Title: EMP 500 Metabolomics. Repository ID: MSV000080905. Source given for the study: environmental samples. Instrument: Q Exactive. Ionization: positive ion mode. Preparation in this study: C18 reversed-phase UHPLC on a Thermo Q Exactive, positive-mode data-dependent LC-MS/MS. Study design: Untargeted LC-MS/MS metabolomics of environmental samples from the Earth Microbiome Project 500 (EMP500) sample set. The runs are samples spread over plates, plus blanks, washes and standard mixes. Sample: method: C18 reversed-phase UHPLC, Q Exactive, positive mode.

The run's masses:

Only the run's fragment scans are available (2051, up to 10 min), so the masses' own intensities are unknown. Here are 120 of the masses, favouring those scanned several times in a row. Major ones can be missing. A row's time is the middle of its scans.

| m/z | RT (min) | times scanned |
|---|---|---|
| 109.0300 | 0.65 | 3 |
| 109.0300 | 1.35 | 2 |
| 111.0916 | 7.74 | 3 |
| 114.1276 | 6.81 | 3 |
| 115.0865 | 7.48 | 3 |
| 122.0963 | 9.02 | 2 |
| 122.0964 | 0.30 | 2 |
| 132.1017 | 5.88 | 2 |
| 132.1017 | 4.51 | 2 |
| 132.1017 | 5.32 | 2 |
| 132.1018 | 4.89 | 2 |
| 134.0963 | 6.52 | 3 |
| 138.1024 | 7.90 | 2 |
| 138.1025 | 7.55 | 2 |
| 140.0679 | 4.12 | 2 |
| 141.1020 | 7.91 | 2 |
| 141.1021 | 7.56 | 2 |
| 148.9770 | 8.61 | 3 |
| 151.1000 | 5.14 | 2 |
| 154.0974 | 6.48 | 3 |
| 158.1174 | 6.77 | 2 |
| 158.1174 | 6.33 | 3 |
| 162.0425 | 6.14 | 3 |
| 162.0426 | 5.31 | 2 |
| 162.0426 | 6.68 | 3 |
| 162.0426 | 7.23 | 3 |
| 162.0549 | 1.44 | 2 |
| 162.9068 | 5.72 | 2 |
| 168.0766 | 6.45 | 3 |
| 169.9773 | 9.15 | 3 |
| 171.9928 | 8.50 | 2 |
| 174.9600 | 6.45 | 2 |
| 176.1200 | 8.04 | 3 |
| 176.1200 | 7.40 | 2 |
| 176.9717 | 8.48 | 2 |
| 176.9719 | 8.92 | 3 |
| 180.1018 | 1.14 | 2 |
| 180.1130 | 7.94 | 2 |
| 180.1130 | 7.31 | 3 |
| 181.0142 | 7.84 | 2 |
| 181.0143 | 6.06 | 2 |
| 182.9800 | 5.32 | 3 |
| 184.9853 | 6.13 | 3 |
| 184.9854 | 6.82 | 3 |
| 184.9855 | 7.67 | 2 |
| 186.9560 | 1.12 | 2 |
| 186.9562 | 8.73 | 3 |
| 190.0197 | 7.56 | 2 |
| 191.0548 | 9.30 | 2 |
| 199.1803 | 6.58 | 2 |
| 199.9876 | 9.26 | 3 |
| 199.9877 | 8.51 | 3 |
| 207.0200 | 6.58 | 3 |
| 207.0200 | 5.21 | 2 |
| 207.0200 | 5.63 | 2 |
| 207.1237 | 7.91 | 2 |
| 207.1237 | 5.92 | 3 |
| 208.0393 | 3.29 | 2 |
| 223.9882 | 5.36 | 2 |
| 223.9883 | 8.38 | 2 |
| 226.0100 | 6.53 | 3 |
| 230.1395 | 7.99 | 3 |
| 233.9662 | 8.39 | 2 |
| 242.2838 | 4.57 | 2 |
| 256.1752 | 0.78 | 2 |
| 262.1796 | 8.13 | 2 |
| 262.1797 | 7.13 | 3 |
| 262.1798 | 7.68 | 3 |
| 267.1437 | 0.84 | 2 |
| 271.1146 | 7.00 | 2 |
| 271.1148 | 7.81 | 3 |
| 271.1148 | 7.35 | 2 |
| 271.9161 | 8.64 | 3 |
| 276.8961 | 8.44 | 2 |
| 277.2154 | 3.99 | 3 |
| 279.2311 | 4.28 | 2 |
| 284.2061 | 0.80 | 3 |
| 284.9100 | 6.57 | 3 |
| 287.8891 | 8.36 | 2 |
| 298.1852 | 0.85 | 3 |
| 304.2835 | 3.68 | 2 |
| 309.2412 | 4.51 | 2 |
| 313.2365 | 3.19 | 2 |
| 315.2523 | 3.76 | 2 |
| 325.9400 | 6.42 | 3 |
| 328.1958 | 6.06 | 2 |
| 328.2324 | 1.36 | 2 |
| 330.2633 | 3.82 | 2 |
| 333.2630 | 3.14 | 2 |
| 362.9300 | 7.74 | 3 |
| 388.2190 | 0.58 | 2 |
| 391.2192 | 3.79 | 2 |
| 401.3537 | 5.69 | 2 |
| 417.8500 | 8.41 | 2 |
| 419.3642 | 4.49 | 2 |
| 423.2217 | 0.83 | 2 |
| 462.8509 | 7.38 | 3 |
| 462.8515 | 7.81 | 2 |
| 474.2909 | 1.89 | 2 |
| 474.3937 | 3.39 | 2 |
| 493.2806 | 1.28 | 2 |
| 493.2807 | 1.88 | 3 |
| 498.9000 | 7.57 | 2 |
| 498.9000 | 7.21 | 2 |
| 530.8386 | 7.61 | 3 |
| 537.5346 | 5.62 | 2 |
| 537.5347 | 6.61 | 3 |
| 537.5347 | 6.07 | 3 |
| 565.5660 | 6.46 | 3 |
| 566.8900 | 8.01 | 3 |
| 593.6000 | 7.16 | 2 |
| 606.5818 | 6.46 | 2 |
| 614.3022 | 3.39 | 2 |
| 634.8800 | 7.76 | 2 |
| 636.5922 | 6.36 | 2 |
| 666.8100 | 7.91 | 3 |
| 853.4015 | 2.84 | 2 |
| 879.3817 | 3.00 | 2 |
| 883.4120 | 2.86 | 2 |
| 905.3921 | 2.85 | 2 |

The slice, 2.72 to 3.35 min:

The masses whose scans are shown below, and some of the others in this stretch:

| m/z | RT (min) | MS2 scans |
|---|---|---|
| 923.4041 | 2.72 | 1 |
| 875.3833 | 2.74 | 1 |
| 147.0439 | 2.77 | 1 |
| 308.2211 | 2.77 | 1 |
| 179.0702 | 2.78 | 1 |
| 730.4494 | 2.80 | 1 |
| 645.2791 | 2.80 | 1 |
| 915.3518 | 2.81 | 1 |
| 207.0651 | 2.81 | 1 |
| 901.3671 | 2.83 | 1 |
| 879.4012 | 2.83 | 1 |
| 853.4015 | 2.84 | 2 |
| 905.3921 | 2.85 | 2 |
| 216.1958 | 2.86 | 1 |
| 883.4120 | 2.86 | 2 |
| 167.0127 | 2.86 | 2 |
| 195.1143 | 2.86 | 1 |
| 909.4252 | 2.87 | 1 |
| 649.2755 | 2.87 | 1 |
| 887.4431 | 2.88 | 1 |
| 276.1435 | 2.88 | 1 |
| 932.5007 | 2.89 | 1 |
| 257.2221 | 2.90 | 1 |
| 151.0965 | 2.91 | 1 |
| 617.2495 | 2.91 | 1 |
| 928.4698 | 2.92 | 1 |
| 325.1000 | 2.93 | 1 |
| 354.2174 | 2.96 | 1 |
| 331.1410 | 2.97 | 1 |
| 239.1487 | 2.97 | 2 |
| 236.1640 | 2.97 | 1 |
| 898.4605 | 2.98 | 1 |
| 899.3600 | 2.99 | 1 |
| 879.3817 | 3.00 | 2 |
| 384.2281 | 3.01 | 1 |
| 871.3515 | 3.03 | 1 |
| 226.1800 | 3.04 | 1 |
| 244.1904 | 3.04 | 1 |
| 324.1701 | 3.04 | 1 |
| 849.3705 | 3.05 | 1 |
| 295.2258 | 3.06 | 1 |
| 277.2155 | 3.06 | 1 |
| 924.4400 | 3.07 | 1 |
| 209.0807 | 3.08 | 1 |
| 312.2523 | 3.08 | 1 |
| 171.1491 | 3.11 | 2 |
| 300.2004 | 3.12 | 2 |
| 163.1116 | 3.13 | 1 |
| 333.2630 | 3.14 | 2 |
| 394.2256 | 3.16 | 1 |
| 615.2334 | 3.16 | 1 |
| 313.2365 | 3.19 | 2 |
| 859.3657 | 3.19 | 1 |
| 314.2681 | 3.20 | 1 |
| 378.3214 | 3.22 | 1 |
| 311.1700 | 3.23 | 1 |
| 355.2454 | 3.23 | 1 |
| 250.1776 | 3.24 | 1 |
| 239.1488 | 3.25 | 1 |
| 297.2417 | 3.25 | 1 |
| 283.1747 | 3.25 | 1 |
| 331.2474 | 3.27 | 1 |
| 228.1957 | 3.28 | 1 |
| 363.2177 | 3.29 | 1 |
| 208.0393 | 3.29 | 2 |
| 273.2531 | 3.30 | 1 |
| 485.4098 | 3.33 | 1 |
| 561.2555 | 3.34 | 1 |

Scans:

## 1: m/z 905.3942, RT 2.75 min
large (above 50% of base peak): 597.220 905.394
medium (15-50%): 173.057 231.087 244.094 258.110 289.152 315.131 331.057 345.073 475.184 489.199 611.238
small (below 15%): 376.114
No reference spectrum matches. No confident formula.

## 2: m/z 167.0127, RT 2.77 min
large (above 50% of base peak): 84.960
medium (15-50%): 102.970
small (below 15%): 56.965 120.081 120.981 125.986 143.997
Reads as inorganic or metal-containing ion.

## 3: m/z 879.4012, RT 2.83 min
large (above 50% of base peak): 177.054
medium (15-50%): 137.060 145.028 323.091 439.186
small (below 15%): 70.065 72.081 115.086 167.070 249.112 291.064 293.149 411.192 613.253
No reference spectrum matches. No confident formula. Small ions: 115.086 C5H11N2O+, 72.081 C4H10N+, 70.065 C4H8N+.

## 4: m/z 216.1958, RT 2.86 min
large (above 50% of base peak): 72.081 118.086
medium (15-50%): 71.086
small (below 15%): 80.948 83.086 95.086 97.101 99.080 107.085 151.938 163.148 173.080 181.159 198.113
Likely formula C12H25NO2 ([M+H]+, ion C12H26NO2+). Class: Carboxylic acids and derivatives.
Chance of each structure for C12H25NO2 [M+H]+:
- 2-(heptan-2-ylamino)-3-methylbutanoic acid, CCCCCC(C)NC(C(=O)O)C(C)C, p=48%
- 2-(heptan-2-ylamino)pentanoic acid, CCCCCC(C)NC(CCC)C(=O)O, p=7%
- something else, p=45%
Peaks:
- 181.159: C12H21O+ (loss of H2O + NH3)
- 163.148: C12H19+ (loss of 2 H2O + NH3)
- 118.086: C5H12NO2+ (loss of C7H14)
- 107.085: C8H11+
- 99.080: C6H11O+
- 95.086: C7H11+
- 83.086: C6H11+
- 72.081: C4H10N+
- 71.086: C5H11+

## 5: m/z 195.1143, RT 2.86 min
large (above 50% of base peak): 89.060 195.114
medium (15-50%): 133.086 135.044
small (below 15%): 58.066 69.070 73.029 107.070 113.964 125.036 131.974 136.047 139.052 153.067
Ion formula probably C8H20O3P+. This spectrum alone may not be enough to confirm it.

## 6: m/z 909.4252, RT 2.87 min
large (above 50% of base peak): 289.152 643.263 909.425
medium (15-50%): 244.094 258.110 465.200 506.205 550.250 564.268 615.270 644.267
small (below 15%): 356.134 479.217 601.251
Ion formula probably C50H61N4O12+. Another ion of the same compound would help confirm this.
Peaks:
- 909.425: C50H61N4O12+ (precursor)
- 615.270: C35H39N2O8+
- 550.250: C37H32N3O2+
- 479.217: C27H31N2O6+
- 356.134: C16H22NO8+

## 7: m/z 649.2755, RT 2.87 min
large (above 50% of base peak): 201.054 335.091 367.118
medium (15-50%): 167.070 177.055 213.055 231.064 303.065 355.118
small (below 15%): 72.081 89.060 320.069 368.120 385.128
Likely formula C35H40N2O10 ([M+H]+, ion C35H41N2O10+).
Chance of each structure for C35H40N2O10 [M+H]+:
- COc1cc(C=CC(=O)NCCCCNC(=O)C=Cc2cc(OC)c3c(c2)C(CO)C(c2cc(OC)c(O)c(OC)c2)O3)ccc1O (in silico), p=10%
- something else, p=90%
Peaks:
- 385.128: C21H21O7+
- 367.118: C21H19O6+
- 355.118: C20H19O6+
- 335.091: C20H15O5+
- 303.065: C19H11O4+
- 231.064: C13H11O4+
- 213.055: C13H9O3+
- 201.054: C12H9O3+
- 177.055: C10H9O3+
- 167.070: C9H11O3+
- 72.081: C4H10N+

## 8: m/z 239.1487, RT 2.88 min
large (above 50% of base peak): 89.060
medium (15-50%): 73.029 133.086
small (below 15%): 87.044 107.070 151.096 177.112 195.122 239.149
The ion is C10H23O6+. Class: Organooxygen compounds. May be an in-source fragment.
Peaks:
- 239.149: C10H23O6+ (precursor)
- 195.122: C8H19O5+ (loss of C2H4O)
- 177.112: C8H17O4+ (loss of C2H6O2)
- 151.096: C6H15O4+ (loss of C4H8O2)
- 133.086: C6H13O3+
- 107.070: C4H11O3+
- 89.060: C4H9O2+
- 87.044: C4H7O2+
- 73.029: C3H5O2+

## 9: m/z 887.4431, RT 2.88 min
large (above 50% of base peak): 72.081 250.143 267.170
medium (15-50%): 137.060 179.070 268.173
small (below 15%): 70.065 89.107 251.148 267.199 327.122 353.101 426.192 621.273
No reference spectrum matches. No confident formula. Small ions: 72.081 C4H10N+, 70.065 C4H8N+.

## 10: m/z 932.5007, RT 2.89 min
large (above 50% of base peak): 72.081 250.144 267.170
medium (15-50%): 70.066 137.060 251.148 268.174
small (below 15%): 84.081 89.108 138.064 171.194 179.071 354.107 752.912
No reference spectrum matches. No confident formula. Small ions: 89.108 C4H13N2+, 84.081 C5H10N+, 72.081 C4H10N+, 70.066 C4H8N+. Often a marker: 70.066 (proline immonium); isomers are possible.

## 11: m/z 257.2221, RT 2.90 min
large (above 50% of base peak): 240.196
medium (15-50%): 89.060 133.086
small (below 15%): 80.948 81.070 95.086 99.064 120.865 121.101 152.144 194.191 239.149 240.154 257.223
Ion formula probably C14H29N2O2+.
Peaks:
- 257.223: C14H29N2O2+ (precursor)
- 240.196: C14H26NO2+ (loss of NH3)
- 194.191: C13H24N+ (loss of CH5NO2)
- 121.101: C9H13+
- 95.086: C7H11+
- 81.070: C6H9+

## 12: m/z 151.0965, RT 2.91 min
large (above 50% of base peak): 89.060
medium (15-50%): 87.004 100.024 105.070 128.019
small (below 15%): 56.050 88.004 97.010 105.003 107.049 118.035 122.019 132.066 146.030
Likely formula C6H14O4 ([M+H]+, ion C6H15O4+). Much of the strong signal is not assigned to this ion.

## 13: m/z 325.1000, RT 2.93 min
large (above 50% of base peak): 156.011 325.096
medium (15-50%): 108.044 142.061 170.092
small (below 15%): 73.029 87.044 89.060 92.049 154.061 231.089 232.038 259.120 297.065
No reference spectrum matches. No confident formula. Small ions: 92.049 C6H6N+, 87.044 C4H7O2+.

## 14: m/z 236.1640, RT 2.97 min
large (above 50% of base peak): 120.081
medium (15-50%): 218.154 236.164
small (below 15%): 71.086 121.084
Likely formula C14H21NO2 ([M+H]+, ion C14H22NO2+).
Peaks:
- 236.164: C14H22NO2+ (precursor)
- 218.154: C14H20NO+ (loss of H2O)
- 120.081: C8H10N+

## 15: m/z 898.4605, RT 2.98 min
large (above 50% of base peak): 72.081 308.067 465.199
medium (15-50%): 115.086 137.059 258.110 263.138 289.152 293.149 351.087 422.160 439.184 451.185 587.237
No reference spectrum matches. No confident formula. Small ions: 115.086 C5H11N2O+, 72.081 C4H10N+.

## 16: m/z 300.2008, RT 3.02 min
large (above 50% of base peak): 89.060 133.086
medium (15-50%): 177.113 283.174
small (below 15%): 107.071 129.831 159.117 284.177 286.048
Hexaethylene glycol, OCCOCCOCCOCCOCCOCCO; C12H26O7, [M+NH4]+. No standard was run. Class: Organooxygen compounds.
Chance of each structure for C12H26O7 [M+NH4]+:
- Hexaethylene glycol, OCCOCCOCCOCCOCCOCCO, p=94%
- something else, p=6%
Peaks:
- 283.174: C12H27O7+ (loss of NH3)
- 133.086: C6H13O3+ from *CCOCCOCCO
- 89.060: C4H9O2+ from *CCOCCO

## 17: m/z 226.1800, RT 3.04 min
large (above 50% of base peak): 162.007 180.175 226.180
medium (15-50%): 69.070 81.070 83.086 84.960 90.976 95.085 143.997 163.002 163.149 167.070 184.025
The ion is C13H24NO2+.
Peaks:
- 226.180: C13H24NO2+ (precursor)
- 180.175: C12H22N+ (loss of CH2O2)
- 163.149: C12H19+ (loss of CH5NO2)
- 95.085: C7H11+
- 83.086: C6H11+
- 81.070: C6H9+
- 69.070: C5H9+

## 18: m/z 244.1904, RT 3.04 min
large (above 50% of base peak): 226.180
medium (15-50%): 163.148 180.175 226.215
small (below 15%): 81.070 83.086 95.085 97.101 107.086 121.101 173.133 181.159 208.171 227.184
Likely formula C13H25NO3 ([M+H]+, ion C13H26NO3+). Class: Fatty Acyls.
Chance of each structure for C13H25NO3 [M+H]+:
- 13-amino-13-oxotridecanoic acid, NC(=O)CCCCCCCCCCCC(=O)O (in silico), p=21%
- something else, p=79%
Peaks:
- 226.180: C13H24NO2+ (loss of H2O)
- 181.159: C12H21O+ (loss of CH5NO2)
- 180.175: C12H22N+ (loss of CH2O2 + H2O)
- 163.148: C12H19+
- 97.101: C7H13+
- 95.085: C7H11+
- 83.086: C6H11+
- 81.070: C6H9+

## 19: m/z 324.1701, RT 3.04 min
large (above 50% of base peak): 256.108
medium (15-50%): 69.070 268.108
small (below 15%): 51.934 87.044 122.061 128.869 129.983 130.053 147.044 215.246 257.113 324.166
Likely neoechinulin A, C=CC(C)(C)c1[nH]c2ccccc2c1C=C1NC(=O)C(C)NC1=O (C19H21N3O2, [M+H]+). Class: Carboxylic acids and derivatives.
Chance of each structure for C19H21N3O2 [M+H]+:
- neoechinulin A, C=CC(C)(C)c1[nH]c2ccccc2c1C=C1NC(=O)C(C)NC1=O, p=87%
- something else, p=13%
Peaks:
- 268.108: C15H14N3O2+ (loss of C4H8)
- 256.108: C14H14N3O2+ from *c1[nH]c2ccccc2c1C=C1NC(=O)C(C)NC1=O
- 147.044: C9H7O2+
- 122.061: C7H8NO+
- 87.044: C4H7O2+
- 69.070: C5H9+ from *C(C)(C)C=C

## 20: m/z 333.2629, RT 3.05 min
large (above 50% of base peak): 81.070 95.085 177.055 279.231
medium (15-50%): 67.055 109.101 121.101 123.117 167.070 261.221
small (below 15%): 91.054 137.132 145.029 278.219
Likely formula C18H36O5 ([M+H]+, ion C18H37O5+). Class: Fatty Acyls.
Chance of each structure for C18H36O5 [M+H]+:
- CCCCCC(O)C(O)CC(O)CCCCCCCCC(=O)O (in silico), p=5%
- 9,10,13-trihydroxystearic acid, CCCCCC(O)CCC(O)C(O)CCCCCCCC(=O)O, p=4%
- 9,12,13-trihydroxyoctadecanoic acid, CCCCCC(O)C(O)CCC(O)CCCCCCCC(=O)O (in silico), p=3%
- something else, p=88%
Peaks:
- 279.231: C18H31O2+ (loss of 3 H2O)
- 261.221: C18H29O+
- 137.132: C10H17+
- 123.117: C9H15+
- 121.101: C9H13+
- 109.101: C8H13+
- 95.085: C7H11+
- 91.054: C7H7+
- 81.070: C6H9+
- 67.055: C5H7+

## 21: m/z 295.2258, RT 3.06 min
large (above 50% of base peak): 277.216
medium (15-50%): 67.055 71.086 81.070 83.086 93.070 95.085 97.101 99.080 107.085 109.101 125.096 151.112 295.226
The ion is C18H31O3+.
Peaks:
- 295.226: C18H31O3+ (precursor)
- 277.216: C18H29O2+ (loss of H2O)
- 151.112: C10H15O+
- 125.096: C8H13O+
- 109.101: C8H13+
- 107.085: C8H11+
- 99.080: C6H11O+
- 97.101: C7H13+
- 95.085: C7H11+
- 93.070: C7H9+
- 83.086: C6H11+
- 81.070: C6H9+
- 71.086: C5H11+
- 67.055: C5H7+

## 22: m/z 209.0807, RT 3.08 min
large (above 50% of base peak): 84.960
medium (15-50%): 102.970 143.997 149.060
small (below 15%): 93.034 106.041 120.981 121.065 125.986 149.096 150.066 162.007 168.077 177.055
The ion is C11H13O4+. A better scan would help confirm this. Much of the strong signal is not assigned to this ion.

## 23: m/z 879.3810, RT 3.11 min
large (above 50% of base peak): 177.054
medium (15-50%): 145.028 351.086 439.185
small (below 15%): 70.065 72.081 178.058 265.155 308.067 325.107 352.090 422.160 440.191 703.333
Likely formula C48H54N4O12 ([M+H]+, ion C48H55N4O12+).
Peaks:
- 703.333: C38H47N4O9+
- 439.185: C24H27N2O6+
- 422.160: C24H24NO6+
- 308.067: C16H10N3O4+
- 265.155: C14H21N2O3+
- 177.054: C10H9O3+
- 145.028: C9H5O2+
- 72.081: C4H10N+
- 70.065: C4H8N+

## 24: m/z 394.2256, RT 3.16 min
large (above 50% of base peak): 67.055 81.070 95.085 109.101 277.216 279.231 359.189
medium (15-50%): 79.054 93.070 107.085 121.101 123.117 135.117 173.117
Likely formula C18H32O6S ([M+NH4]+, ion C18H36NO6S+). Class: Fatty Acyls.
Peaks:
- 359.189: C18H31O5S+ (loss of H2O + NH3)
- 173.117: C9H17O3+
- 135.117: C10H15+
- 123.117: C9H15+
- 121.101: C9H13+
- 109.101: C8H13+
- 107.085: C8H11+
- 95.085: C7H11+
- 93.070: C7H9+
- 81.070: C6H9+
- 79.054: C6H7+
- 67.055: C5H7+

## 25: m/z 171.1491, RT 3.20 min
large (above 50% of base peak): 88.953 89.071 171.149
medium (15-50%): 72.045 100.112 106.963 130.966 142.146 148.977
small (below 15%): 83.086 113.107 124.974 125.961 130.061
Likely formula C9H18N2O ([M+H]+, ion C9H19N2O+).
Chance of each structure for C9H18N2O [M+H]+:
- 3-Cyclohexyl-1,1-dimethylurea, CN(C)C(=O)NC1CCCCC1, p=33%
- 1-Cyclohexyl-3-ethylurea, CCNC(=O)NC1CCCCC1, p=4%
- something else, p=63%
Peaks:
- 171.149: C9H19N2O+ (precursor)
- 113.107: C6H13N2+ (loss of C3H6O)
- 100.112: C6H14N+ (loss of C3H5NO)
- 89.071: C3H9N2O+ (loss of C6H10)
- 83.086: C6H11+ (loss of C3H8N2O)
- 72.045: C3H6NO+ (loss of C6H13N)

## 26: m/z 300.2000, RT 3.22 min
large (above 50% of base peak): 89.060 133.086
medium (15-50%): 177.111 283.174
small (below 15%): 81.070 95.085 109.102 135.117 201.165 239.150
Hexaethylene glycol, OCCOCCOCCOCCOCCOCCO; C12H26O7, [M+NH4]+. No standard was run. Class: Organooxygen compounds.
Chance of each structure for C12H26O7 [M+NH4]+:
- Hexaethylene glycol, OCCOCCOCCOCCOCCOCCO, p=93%
- something else, p=7%
Peaks:
- 283.174: C12H27O7+ (loss of NH3)
- 133.086: C6H13O3+ from *CCOCCOCCO
- 95.085: C7H11+
- 89.060: C4H9O2+ from *CCOCCO

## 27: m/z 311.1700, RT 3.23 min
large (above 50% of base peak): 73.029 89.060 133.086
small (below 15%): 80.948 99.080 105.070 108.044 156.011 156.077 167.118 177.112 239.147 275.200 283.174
Likely formula C13H26O8 ([M+H]+, ion C13H27O8+). Class: Carboxylic acids and derivatives.
Chance of each structure for C13H26O8 [M+H]+:
- O=COCCOCCOCCOCCOCCOCCO, p=58%
- O=C(O)CCOCCOCCOCCOCCOCCO, p=3%
- something else, p=39%
Peaks:
- 283.174: C12H27O7+ (loss of CO)
- 177.112: C8H17O4+
- 133.086: C6H13O3+
- 105.070: C8H9+
- 89.060: C4H9O2+
- 73.029: C3H5O2+

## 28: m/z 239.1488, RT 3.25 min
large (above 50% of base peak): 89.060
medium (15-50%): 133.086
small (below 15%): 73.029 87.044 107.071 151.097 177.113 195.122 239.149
The ion is C10H23O6+. Class: Organooxygen compounds. May be an in-source fragment.
Peaks:
- 239.149: C10H23O6+ (precursor)
- 195.122: C8H19O5+ (loss of C2H4O)
- 177.113: C8H17O4+ (loss of C2H6O2)
- 133.086: C6H13O3+
- 107.071: C4H11O3+
- 89.060: C4H9O2+
- 73.029: C3H5O2+

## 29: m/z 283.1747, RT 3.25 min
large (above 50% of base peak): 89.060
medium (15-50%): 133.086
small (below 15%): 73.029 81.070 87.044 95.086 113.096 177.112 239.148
Putatively Hexaethylene glycol (C12H26O7, [M+H]+): OCCOCCOCCOCCOCCOCCO. (Organic oxygen compounds / Organooxygen compounds).
Peaks:
- 239.148: C10H23O6+ (loss of C2H4O)
- 177.112: C8H17O4+ from *CCOCCOCCOCCO
- 133.086: C6H13O3+ from *CCOCCOCCO
- 89.060: C4H9O2+ from *CCOCCO
- 87.044: C4H7O2+

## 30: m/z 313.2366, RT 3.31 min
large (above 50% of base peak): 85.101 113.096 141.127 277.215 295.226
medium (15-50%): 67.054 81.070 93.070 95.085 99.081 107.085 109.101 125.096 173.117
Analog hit: FA 18:1;O2 | [M+H-H2O]+ | delta +15.9949 | +O. Ion formula C18H33O4+. The scaffold is a hypothesis.
Peaks:
- 295.226: C18H31O3+ (loss of H2O)
- 277.215: C18H29O2+ (loss of 2 H2O)
- 125.096: C8H13O+
- 113.096: C7H13O+
- 109.101: C8H13+
- 107.085: C8H11+
- 99.081: C6H11O+
- 95.085: C7H11+
- 93.070: C7H9+
- 85.101: C6H13+
- 81.070: C6H9+
- 67.054: C5H7+

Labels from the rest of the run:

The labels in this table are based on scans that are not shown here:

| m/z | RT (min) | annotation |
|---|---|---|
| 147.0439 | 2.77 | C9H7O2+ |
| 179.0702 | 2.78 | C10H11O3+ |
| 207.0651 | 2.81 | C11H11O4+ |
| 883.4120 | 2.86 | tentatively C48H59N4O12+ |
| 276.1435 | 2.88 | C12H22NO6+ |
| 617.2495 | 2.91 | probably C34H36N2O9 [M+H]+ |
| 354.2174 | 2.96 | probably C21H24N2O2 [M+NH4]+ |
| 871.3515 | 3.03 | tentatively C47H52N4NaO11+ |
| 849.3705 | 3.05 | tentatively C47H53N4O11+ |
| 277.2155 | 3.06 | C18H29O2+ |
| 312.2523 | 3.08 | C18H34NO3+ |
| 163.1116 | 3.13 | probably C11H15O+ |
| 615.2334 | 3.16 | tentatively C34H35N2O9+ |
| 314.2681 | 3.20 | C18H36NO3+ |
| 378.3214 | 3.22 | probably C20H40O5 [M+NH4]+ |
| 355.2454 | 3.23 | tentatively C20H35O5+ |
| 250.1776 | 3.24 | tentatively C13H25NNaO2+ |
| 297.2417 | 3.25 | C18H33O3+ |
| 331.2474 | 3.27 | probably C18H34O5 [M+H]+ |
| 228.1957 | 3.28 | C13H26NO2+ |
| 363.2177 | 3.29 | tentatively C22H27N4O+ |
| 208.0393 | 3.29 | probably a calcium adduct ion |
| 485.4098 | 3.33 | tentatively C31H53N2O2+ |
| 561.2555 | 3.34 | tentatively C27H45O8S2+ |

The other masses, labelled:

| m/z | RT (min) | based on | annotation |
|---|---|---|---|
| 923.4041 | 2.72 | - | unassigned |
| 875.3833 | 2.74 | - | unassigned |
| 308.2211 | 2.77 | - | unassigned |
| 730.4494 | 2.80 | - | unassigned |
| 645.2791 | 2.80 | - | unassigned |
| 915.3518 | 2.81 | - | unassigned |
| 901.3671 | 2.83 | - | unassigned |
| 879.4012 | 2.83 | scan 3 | unassigned |
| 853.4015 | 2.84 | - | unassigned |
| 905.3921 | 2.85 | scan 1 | unassigned |
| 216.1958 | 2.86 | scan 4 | probably C12H25NO2 [M+H]+ |
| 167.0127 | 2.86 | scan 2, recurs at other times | probably an inorganic or metal-containing ion (perhaps background, or a peak's tail) |
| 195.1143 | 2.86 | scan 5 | tentatively C8H20O3P+ |
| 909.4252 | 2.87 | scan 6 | tentatively C50H61N4O12+ |
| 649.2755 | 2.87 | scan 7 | probably C35H40N2O10 [M+H]+ |
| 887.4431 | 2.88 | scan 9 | unassigned |
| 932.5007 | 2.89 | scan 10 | unassigned |
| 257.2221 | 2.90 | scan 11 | tentatively C14H29N2O2+ |
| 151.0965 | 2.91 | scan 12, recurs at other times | probably C6H14O4 [M+H]+ (the spectrum may be mixed) (perhaps background, or a peak's tail) |
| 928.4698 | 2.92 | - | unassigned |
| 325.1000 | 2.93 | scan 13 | unassigned |
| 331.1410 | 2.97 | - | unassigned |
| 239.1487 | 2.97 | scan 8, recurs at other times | C10H23O6+ (perhaps background, or a peak's tail) |
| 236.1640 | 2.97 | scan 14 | probably C14H21NO2 [M+H]+ |
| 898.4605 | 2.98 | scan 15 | unassigned |
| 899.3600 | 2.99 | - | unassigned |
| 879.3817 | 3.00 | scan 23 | probably C48H54N4O12 [M+H]+ |
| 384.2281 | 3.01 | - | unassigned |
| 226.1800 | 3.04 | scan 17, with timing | probably [M+H-H2O]+ of the molecule that gives 244.1904 (C13H25NO3) |
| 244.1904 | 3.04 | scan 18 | probably C13H25NO3 [M+H]+ |
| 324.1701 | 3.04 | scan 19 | likely neoechinulin A, C19H21N3O2 [M+H]+ |
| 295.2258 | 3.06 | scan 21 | C18H31O3+ |
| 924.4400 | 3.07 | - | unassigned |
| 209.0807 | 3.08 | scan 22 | probably C11H13O4+ (the spectrum may be mixed) |
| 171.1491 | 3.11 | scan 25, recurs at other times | probably C9H18N2O [M+H]+ (perhaps background, or a peak's tail) |
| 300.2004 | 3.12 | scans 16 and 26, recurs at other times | Hexaethylene glycol, C12H26O7 [M+NH4]+, usually a lab contaminant (perhaps background, or a peak's tail) |
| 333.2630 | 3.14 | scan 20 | probably C18H36O5 [M+H]+ |
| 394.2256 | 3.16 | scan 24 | probably C18H32O6S [M+NH4]+ |
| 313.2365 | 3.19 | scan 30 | C18H33O4+ |
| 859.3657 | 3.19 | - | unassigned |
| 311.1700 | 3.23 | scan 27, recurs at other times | probably C13H26O8 [M+H]+ (perhaps background, or a peak's tail) |
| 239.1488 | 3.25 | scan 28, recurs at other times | C10H23O6+ (perhaps background, or a peak's tail) |
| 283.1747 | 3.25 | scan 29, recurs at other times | putatively Hexaethylene glycol, C12H26O7 [M+H]+, usually a lab contaminant (perhaps background, or a peak's tail) |
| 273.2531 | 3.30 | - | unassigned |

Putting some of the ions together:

- At 3.04 min, 2 masses probably come from one molecule, C13H25NO3: 244.1904 [M+H]+ and 226.1800 [M+H-H2O]+.